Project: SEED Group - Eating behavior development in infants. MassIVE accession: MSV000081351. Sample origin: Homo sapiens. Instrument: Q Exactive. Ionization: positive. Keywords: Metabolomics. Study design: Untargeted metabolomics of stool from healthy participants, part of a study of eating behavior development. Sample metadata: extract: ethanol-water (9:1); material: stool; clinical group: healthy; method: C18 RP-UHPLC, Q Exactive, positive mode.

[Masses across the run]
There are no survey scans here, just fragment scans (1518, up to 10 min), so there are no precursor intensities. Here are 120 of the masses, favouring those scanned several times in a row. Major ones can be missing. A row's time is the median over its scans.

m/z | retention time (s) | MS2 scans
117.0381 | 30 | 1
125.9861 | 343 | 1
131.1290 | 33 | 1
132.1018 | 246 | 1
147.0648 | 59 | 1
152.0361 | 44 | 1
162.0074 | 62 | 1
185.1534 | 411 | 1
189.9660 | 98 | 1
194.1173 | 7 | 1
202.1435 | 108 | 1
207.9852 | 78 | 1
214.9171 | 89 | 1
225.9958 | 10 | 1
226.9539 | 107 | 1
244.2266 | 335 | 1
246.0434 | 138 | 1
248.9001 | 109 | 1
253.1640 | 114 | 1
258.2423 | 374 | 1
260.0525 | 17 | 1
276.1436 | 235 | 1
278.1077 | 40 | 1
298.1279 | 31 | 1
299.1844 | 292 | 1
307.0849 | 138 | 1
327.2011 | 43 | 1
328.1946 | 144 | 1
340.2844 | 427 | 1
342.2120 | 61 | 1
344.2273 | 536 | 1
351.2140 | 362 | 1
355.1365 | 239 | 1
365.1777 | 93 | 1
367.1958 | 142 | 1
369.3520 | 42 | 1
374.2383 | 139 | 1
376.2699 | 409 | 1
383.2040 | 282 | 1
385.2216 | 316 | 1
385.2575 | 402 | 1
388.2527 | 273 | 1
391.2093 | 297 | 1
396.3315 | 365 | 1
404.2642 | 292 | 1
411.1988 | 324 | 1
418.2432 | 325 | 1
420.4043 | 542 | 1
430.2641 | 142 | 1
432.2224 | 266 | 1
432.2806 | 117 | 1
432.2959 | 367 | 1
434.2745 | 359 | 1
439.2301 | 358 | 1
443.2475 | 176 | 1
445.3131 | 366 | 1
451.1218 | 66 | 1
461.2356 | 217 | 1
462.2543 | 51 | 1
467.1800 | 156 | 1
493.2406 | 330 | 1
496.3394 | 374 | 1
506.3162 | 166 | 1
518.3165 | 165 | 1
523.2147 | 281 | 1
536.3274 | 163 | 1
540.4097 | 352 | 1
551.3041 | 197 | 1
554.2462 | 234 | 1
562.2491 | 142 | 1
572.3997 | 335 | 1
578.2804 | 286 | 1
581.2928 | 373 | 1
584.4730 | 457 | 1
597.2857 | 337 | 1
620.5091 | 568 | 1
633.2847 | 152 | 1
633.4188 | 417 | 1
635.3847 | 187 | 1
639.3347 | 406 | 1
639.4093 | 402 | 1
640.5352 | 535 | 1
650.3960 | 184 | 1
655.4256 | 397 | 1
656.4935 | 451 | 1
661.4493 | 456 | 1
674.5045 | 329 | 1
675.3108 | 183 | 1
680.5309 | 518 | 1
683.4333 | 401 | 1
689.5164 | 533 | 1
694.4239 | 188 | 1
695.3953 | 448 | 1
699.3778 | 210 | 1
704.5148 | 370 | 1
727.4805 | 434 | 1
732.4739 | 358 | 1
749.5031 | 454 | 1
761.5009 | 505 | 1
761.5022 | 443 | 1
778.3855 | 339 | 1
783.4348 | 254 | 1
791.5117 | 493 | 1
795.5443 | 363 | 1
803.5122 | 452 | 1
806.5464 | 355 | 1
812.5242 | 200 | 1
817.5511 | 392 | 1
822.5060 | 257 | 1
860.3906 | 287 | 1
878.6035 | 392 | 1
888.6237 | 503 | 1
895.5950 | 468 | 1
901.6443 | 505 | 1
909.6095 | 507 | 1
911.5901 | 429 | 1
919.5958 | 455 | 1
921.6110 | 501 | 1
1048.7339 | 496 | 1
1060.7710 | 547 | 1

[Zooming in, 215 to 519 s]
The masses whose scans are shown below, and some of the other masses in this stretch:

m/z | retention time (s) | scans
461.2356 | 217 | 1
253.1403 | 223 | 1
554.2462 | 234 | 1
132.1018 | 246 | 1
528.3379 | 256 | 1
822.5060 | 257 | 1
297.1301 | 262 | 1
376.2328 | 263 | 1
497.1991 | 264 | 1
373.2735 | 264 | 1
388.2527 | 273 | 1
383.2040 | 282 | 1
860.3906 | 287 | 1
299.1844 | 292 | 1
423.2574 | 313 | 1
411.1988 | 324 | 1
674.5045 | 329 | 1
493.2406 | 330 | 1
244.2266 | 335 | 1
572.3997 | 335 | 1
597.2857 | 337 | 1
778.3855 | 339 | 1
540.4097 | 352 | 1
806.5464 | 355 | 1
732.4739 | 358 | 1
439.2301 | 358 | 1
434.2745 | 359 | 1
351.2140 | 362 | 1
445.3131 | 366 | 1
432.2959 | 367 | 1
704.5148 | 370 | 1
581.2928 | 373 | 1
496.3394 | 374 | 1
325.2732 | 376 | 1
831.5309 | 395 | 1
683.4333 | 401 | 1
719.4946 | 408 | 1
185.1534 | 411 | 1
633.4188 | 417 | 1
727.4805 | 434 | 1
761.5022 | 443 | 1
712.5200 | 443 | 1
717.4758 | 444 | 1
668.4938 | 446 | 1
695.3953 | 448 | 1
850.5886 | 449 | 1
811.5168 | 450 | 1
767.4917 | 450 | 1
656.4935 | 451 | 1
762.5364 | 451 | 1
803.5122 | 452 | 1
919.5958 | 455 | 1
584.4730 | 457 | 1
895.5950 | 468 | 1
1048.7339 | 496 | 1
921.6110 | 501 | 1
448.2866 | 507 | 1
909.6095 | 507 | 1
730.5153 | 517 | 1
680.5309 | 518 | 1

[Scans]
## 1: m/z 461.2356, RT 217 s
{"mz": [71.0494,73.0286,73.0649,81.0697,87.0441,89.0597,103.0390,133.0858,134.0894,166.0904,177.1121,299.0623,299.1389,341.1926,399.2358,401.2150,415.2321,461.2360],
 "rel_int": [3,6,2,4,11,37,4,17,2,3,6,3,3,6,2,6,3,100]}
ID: Ion C20H38NaO10+, likely [M+Na]+ of C20H38O10; structure open. Another ion of the same compound would help confirm this.
Peak assignments:
- 71.0494 C4H7O+
- 73.0286 C3H5O2+
- 73.0649 C4H9O+
- 81.0697 C6H9+
- 87.0441 C4H7O2+
- 89.0597 C4H9O2+
- 103.0390 C4H7O3+
- 177.1121 C8H17O4+
- 341.1926 C16H30NaO6+ loss of C4H8O4
- 399.2358 C19H36NaO7+ loss of CH2O3
- 401.2150 C18H34NaO8+ loss of C2H4O2
- 461.2360 C20H38NaO10+ precursor

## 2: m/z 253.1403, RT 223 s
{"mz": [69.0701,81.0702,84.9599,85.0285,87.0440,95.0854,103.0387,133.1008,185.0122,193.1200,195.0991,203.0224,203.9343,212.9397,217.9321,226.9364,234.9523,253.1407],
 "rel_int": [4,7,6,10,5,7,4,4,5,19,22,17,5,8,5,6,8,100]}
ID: Ion C12H22NaO4+, likely [M+Na]+ of C12H22O4; structure open.
Peak assignments:
- 69.0701 C5H9+ loss of C7H13NaO4
- 81.0702 C6H9+ loss of C6H13NaO4
- 85.0285 C4H5O2+ loss of C8H17NaO2
- 87.0440 C4H7O2+ loss of C8H15NaO2
- 95.0854 C7H11+ loss of C5H11NaO4
- 103.0387 C4H7O3+ loss of C8H15NaO
- 193.1200 C10H18NaO2+ loss of C2H4O2
- 195.0991 C9H16NaO3+ loss of C3H6O
- 253.1407 C12H22NaO4+ precursor

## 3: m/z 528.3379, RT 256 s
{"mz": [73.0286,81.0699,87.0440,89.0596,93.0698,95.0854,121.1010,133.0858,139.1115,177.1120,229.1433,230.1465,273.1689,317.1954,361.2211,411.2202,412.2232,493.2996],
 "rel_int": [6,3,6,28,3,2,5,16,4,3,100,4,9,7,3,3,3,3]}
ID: Ion C24H50NO11+, likely [M+NH4]+ of C24H46O11; structure open.
Peak assignments:
- 73.0286 C3H5O2+
- 87.0440 C4H7O2+
- 89.0596 C4H9O2+
- 121.1010 C9H13+
- 229.1433 C12H21O4+
- 273.1689 C14H25O5+

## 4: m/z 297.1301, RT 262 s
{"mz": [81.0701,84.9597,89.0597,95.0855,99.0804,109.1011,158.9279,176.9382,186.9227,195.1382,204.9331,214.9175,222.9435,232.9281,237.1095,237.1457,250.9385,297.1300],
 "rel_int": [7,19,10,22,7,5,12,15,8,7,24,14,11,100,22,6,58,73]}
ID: Best ion formula, uncertain: C13H22NaO6+. This scan alone may not settle the call. Much of the strong signal is not assigned to this ion.

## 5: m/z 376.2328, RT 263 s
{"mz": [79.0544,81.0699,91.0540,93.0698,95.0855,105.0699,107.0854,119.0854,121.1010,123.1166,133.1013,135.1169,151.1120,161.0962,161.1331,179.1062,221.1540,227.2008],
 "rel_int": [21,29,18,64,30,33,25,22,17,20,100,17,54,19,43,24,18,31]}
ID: Ion C18H34NO7+, likely [M+NH4]+ of C18H30O7; structure open.
Peak assignments:
- 79.0544 C6H7+
- 81.0699 C6H9+
- 91.0540 C7H7+
- 93.0698 C7H9+
- 95.0855 C7H11+
- 105.0699 C8H9+
- 107.0854 C8H11+
- 119.0854 C9H11+
- 121.1010 C9H13+
- 123.1166 C9H15+
- 135.1169 C10H15+
- 151.1120 C10H15O+
- 161.0962 C11H13O+
- 161.1331 C12H17+
- 179.1062 C11H15O2+
- 227.2008 C14H27O2+ loss of C4H7NO5

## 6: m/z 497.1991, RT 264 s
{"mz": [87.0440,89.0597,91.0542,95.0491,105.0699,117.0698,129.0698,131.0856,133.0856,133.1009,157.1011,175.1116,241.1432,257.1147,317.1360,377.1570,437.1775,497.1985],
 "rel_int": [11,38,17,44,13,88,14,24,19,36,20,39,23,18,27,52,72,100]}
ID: Ion C22H34NaO11+, likely [M+Na]+ of C22H34O11; structure open.
Peak assignments:
- 87.0440 C4H7O2+
- 89.0597 C4H9O2+
- 91.0542 C7H7+
- 95.0491 C6H7O+
- 105.0699 C8H9+
- 117.0698 C9H9+
- 129.0698 C10H9+
- 131.0856 C10H11+
- 157.1011 C12H13+
- 175.1116 C12H15O+
- 241.1432 C13H21O4+
- 257.1147 C14H18NaO3+
- 317.1360 C16H22NaO5+ loss of C6H12O6
- 377.1570 C18H26NaO7+ loss of C4H8O4
- 437.1775 C20H30NaO9+ loss of C2H4O2
- 497.1985 C22H34NaO11+ precursor

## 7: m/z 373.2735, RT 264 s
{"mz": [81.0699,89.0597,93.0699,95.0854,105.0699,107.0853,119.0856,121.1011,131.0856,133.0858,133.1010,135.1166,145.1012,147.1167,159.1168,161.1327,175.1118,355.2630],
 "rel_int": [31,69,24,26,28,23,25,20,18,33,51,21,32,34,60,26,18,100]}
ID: Composition C24H37O3+; not identified further. Class: Steroids and steroid derivatives.
Peak assignments:
- 81.0699 C6H9+
- 93.0699 C7H9+
- 95.0854 C7H11+
- 105.0699 C8H9+
- 107.0853 C8H11+
- 119.0856 C9H11+
- 121.1011 C9H13+
- 131.0856 C10H11+
- 135.1166 C10H15+
- 145.1012 C11H13+
- 147.1167 C11H15+
- 159.1168 C12H15+
- 161.1327 C12H17+
- 175.1118 C12H15O+ loss of C12H22O2
- 355.2630 C24H35O2+ loss of H2O

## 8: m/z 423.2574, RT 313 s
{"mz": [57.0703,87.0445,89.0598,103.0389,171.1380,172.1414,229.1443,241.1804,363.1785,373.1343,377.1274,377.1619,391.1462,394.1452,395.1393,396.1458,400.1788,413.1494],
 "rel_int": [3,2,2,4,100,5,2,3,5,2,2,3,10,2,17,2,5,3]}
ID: Best ion formula, uncertain: C20H39O9+. Class: Carboxylic acids and derivatives.
Peak assignments:
- 103.0389 C4H7O3+
- 171.1380 C10H19O2+
Candidates for C20H38O9 [M+H]+, with the chance of each:
- CCCCCCCC(=O)OCCOCCOCCOCCOCCOCC(=O)O 6%
- CCCCC(CC)C(=O)OCCOCCOCCOCCOCCOCC(=O)O 5%
- something else 89%

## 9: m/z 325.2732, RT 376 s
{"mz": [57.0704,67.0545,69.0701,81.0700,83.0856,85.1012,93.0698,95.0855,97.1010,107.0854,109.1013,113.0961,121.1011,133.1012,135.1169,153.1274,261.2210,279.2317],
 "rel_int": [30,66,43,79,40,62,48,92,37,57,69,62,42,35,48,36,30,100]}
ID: Ion C20H37O3+, likely [M+H]+ of C20H36O3; structure open.
Peak assignments:
- 57.0704 C4H9+
- 67.0545 C5H7+
- 69.0701 C5H9+
- 81.0700 C6H9+
- 83.0856 C6H11+
- 85.1012 C6H13+
- 93.0698 C7H9+
- 95.0855 C7H11+
- 97.1010 C7H13+
- 107.0854 C8H11+
- 109.1013 C8H13+
- 113.0961 C7H13O+
- 121.1011 C9H13+
- 135.1169 C10H15+ loss of C10H22O3
- 153.1274 C10H17O+ loss of C10H20O2
- 261.2210 C18H29O+
- 279.2317 C18H31O2+ loss of C2H6O

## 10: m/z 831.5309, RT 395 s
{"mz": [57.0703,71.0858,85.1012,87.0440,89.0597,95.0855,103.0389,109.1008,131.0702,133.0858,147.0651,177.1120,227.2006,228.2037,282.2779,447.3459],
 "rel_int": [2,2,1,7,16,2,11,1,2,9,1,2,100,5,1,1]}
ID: Best ion formula, uncertain: C40H79O17+.
Peak assignments:
- 87.0440 C4H7O2+
- 89.0597 C4H9O2+
- 103.0389 C4H7O3+
- 227.2006 C14H27O2+

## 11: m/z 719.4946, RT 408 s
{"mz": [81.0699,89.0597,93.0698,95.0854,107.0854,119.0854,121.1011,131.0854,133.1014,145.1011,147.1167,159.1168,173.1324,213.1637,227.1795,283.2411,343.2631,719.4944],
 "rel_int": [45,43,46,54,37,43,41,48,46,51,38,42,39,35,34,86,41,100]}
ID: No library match. Candidate ion formulas, none certain: C38H71O12+ 0.34. Low-mass fragments fit 173.1324 C13H17+, 159.1168 C12H15+, 147.1167 C11H15+, 145.1011 C11H13+, 131.0854 C10H11+, 121.1011 C9H13+, 119.0854 C9H11+, 107.0854 C8H11+, 95.0854 C7H11+, 93.0698 C7H9+, 89.0597 C4H9O2+, 81.0699 C6H9+. Possible markers: 89.0597 (polyethylene glycol unit).

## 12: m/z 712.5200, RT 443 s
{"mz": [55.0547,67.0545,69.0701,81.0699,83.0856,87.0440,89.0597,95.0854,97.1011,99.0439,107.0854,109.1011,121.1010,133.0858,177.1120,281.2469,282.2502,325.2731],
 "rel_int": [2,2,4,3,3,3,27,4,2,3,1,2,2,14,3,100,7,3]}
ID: Ion C36H74NO12+, likely [M+NH4]+ of C36H70O12; structure open.
Peak assignments:
- 69.0701 C5H9+
- 89.0597 C4H9O2+
- 281.2469 C18H33O2+
Candidates for C36H70O12 [M+NH4]+, with the chance of each:
- CCCCCCC(O)CC=CCCCCCCCC(=O)OCCOCCOCCOCCOCCOCCOCCOCCOCCO (in silico) 7%
- CCCCCCC=CCCCCCCCC(=O)OCCOCCOCCOCCOCCOCCOCCOCCOCCOCCO (in silico) 3%
- something else 90%

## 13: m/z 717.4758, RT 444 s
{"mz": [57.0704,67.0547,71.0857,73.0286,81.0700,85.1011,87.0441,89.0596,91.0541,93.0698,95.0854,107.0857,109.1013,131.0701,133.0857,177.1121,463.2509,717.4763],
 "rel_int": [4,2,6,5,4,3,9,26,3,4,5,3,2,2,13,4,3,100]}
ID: Appears at about the same time as scan 12, and the two masses fit one molecule, C36H70O12, as [M+NH4]+ there and [M+Na]+ here. So this ion is probably C36H70NaO12+.
Peak assignments:
- 57.0704 C4H9+
- 67.0547 C5H7+
- 71.0857 C5H11+
- 73.0286 C3H5O2+
- 81.0700 C6H9+
- 85.1011 C6H13+
- 87.0441 C4H7O2+
- 89.0596 C4H9O2+
- 91.0541 C7H7+
- 93.0698 C7H9+
- 95.0854 C7H11+
- 107.0857 C8H11+
- 109.1013 C8H13+
- 131.0701 C6H11O3+
- 177.1121 C8H17O4+
- 463.2509 C20H40NaO10+
- 717.4763 C36H70NaO12+ precursor

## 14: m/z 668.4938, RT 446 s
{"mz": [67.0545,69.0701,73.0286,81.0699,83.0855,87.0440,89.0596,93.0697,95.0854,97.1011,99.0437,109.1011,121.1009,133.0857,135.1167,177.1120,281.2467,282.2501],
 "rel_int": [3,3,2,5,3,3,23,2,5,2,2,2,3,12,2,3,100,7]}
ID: Ion C34H70NO11+, likely [M+NH4]+ of C34H66O11; structure open.
Peak assignments:
- 81.0699 C6H9+
- 89.0596 C4H9O2+
- 95.0854 C7H11+
- 281.2467 C18H33O2+

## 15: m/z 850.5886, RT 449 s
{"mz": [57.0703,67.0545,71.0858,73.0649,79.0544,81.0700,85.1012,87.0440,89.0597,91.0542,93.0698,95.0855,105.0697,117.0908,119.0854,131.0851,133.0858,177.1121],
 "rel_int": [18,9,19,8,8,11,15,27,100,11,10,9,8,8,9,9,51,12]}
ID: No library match. Formula: undetermined. Low-mass fragments fit 131.0851 C10H11+, 119.0854 C9H11+, 117.0908 C6H13O2+, 105.0697 C8H9+, 95.0855 C7H11+, 93.0698 C7H9+, 91.0542 C7H7+, 89.0597 C4H9O2+, 87.0440 C4H7O2+, 85.1012 C6H13+, 81.0700 C6H9+, 79.0544 C6H7+, 73.0649 C4H9O+, 71.0858 C5H11+, 67.0545 C5H7+, 57.0703 C4H9+. Possible markers: 89.0597 (polyethylene glycol unit).

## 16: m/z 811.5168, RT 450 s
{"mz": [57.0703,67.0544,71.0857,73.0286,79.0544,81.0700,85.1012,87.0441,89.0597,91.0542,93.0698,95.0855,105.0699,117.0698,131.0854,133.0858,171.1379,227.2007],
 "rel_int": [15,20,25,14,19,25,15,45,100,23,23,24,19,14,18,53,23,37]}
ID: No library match. Formula: undetermined. Low-mass fragments fit 171.1379 C10H19O2+, 131.0854 C10H11+, 117.0698 C9H9+, 105.0699 C8H9+, 95.0855 C7H11+, 93.0698 C7H9+, 91.0542 C7H7+, 89.0597 C4H9O2+, 87.0441 C4H7O2+, 85.1012 C6H13+, 81.0700 C6H9+, 79.0544 C6H7+, 73.0286 C3H5O2+, 71.0857 C5H11+, 67.0544 C5H7+, 57.0703 C4H9+. Possible markers: 91.0542 (benzyl or tropylium), 89.0597 (polyethylene glycol unit).

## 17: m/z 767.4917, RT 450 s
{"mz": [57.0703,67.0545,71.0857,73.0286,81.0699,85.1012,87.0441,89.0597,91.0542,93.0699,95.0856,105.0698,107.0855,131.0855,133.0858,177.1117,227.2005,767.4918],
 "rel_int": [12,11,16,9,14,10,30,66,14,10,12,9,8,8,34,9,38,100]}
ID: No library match. Formula: undetermined. Low-mass fragments fit 131.0855 C10H11+, 107.0855 C8H11+, 105.0698 C8H9+, 95.0856 C7H11+, 93.0699 C7H9+, 91.0542 C7H7+, 89.0597 C4H9O2+, 87.0441 C4H7O2+, 85.1012 C6H13+, 81.0699 C6H9+, 73.0286 C3H5O2+, 71.0857 C5H11+, 67.0545 C5H7+, 57.0703 C4H9+. Possible markers: 91.0542 (benzyl or tropylium), 89.0597 (polyethylene glycol unit).

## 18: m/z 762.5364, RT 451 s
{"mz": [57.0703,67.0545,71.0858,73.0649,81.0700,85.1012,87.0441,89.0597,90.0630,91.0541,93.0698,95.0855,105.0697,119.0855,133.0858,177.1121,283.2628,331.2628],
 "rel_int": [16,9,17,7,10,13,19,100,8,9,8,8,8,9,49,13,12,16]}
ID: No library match. Formula: undetermined. Low-mass fragments fit 119.0855 C9H11+, 105.0697 C8H9+, 95.0855 C7H11+, 93.0698 C7H9+, 91.0541 C7H7+, 89.0597 C4H9O2+, 87.0441 C4H7O2+, 85.1012 C6H13+, 81.0700 C6H9+, 73.0649 C4H9O+, 71.0858 C5H11+, 67.0545 C5H7+, 57.0703 C4H9+. Possible markers: 89.0597 (polyethylene glycol unit).

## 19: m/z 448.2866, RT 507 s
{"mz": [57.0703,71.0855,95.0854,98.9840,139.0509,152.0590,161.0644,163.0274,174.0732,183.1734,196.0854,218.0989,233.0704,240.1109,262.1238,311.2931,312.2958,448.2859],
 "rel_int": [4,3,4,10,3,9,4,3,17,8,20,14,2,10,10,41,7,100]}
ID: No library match. Formula: undetermined. Low-mass fragments fit 95.0854 C7H11+, 71.0855 C5H11+, 57.0703 C4H9+.

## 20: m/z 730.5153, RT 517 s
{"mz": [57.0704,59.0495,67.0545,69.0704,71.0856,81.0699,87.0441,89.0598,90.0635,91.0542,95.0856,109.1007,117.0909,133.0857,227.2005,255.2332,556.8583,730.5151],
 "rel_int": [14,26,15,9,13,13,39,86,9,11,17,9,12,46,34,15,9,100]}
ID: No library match. Formula: undetermined. Low-mass fragments fit 117.0909 C6H13O2+, 109.1007 C8H13+, 95.0856 C7H11+, 91.0542 C7H7+, 89.0598 C4H9O2+, 87.0441 C4H7O2+, 81.0699 C6H9+, 71.0856 C5H11+, 69.0704 C5H9+, 67.0545 C5H7+, 59.0495 C3H7O+, 57.0704 C4H9+. Possible markers: 89.0598 (polyethylene glycol unit).

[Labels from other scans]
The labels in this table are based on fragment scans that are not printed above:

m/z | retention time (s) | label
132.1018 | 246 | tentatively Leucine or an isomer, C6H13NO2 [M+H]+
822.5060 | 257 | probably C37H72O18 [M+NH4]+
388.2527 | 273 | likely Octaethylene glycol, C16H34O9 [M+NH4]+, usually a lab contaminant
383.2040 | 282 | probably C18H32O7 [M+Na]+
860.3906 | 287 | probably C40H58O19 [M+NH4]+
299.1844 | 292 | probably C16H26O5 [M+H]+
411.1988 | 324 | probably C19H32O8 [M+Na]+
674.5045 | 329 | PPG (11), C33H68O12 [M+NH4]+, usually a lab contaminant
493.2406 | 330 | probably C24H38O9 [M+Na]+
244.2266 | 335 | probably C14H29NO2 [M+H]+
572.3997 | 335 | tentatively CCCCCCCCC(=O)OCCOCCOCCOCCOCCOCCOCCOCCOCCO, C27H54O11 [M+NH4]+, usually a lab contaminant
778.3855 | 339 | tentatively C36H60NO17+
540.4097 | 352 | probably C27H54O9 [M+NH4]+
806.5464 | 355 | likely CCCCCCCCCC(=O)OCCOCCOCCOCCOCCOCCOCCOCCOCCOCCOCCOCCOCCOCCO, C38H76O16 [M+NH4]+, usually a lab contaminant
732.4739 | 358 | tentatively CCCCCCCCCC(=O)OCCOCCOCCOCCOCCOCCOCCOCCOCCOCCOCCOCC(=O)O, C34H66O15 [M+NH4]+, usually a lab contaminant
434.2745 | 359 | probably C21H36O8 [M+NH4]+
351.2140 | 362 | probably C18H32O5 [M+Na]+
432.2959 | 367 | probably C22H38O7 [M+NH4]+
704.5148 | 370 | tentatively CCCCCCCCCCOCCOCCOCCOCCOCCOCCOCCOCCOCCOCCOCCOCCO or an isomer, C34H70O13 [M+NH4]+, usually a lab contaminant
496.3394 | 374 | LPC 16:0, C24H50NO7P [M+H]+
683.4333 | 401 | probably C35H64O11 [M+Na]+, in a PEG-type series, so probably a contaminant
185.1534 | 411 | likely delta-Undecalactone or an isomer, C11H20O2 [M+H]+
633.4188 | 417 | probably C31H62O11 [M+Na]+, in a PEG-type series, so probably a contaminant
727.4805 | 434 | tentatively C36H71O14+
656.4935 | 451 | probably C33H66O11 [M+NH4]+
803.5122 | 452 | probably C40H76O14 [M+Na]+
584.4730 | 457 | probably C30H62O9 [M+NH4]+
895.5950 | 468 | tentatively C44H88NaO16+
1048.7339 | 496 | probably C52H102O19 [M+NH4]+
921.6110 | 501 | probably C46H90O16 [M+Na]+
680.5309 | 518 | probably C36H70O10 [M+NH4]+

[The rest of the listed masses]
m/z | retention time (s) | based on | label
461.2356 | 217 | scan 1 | probably C20H38O10 [M+Na]+
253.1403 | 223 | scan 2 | probably C12H22O4 [M+Na]+
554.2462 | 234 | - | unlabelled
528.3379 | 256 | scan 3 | probably C24H46O11 [M+NH4]+
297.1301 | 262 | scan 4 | tentatively C13H22NaO6+ (the spectrum may be mixed)
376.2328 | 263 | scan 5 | probably C18H30O7 [M+NH4]+
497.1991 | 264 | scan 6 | probably C22H34O11 [M+Na]+
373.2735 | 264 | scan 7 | C24H37O3+
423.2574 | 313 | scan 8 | tentatively C20H39O9+
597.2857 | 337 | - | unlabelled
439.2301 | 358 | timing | probably [M+Na]+ of the molecule that gives 434.2745 (C21H36O8)
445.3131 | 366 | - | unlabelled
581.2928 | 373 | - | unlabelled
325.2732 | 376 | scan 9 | probably C20H36O3 [M+H]+
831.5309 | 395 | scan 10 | tentatively C40H79O17+
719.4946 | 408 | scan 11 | unlabelled
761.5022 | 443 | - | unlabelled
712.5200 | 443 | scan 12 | probably C36H70O12 [M+NH4]+
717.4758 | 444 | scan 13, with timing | probably [M+Na]+ of the molecule that gives 712.5200 (C36H70O12)
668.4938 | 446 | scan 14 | probably C34H66O11 [M+NH4]+
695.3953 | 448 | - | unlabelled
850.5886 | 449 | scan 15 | unlabelled
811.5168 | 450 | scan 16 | unlabelled
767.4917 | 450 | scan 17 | unlabelled
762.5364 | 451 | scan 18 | unlabelled
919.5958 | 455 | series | probably an ethoxylated polymer, in a series 44.026 Da apart in neutral mass
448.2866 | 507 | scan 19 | unlabelled
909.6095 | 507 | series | probably an ethoxylated polymer, in a series 44.026 Da apart in neutral mass
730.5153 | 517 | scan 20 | unlabelled

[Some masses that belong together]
- At 359 s, 2 masses probably come from one molecule, C21H36O8: 434.2745 [M+NH4]+ and 439.2301 [M+Na]+.
- At 443 s, 2 masses probably come from one molecule, C36H70O12: 712.5200 [M+NH4]+ and 717.4758 [M+Na]+.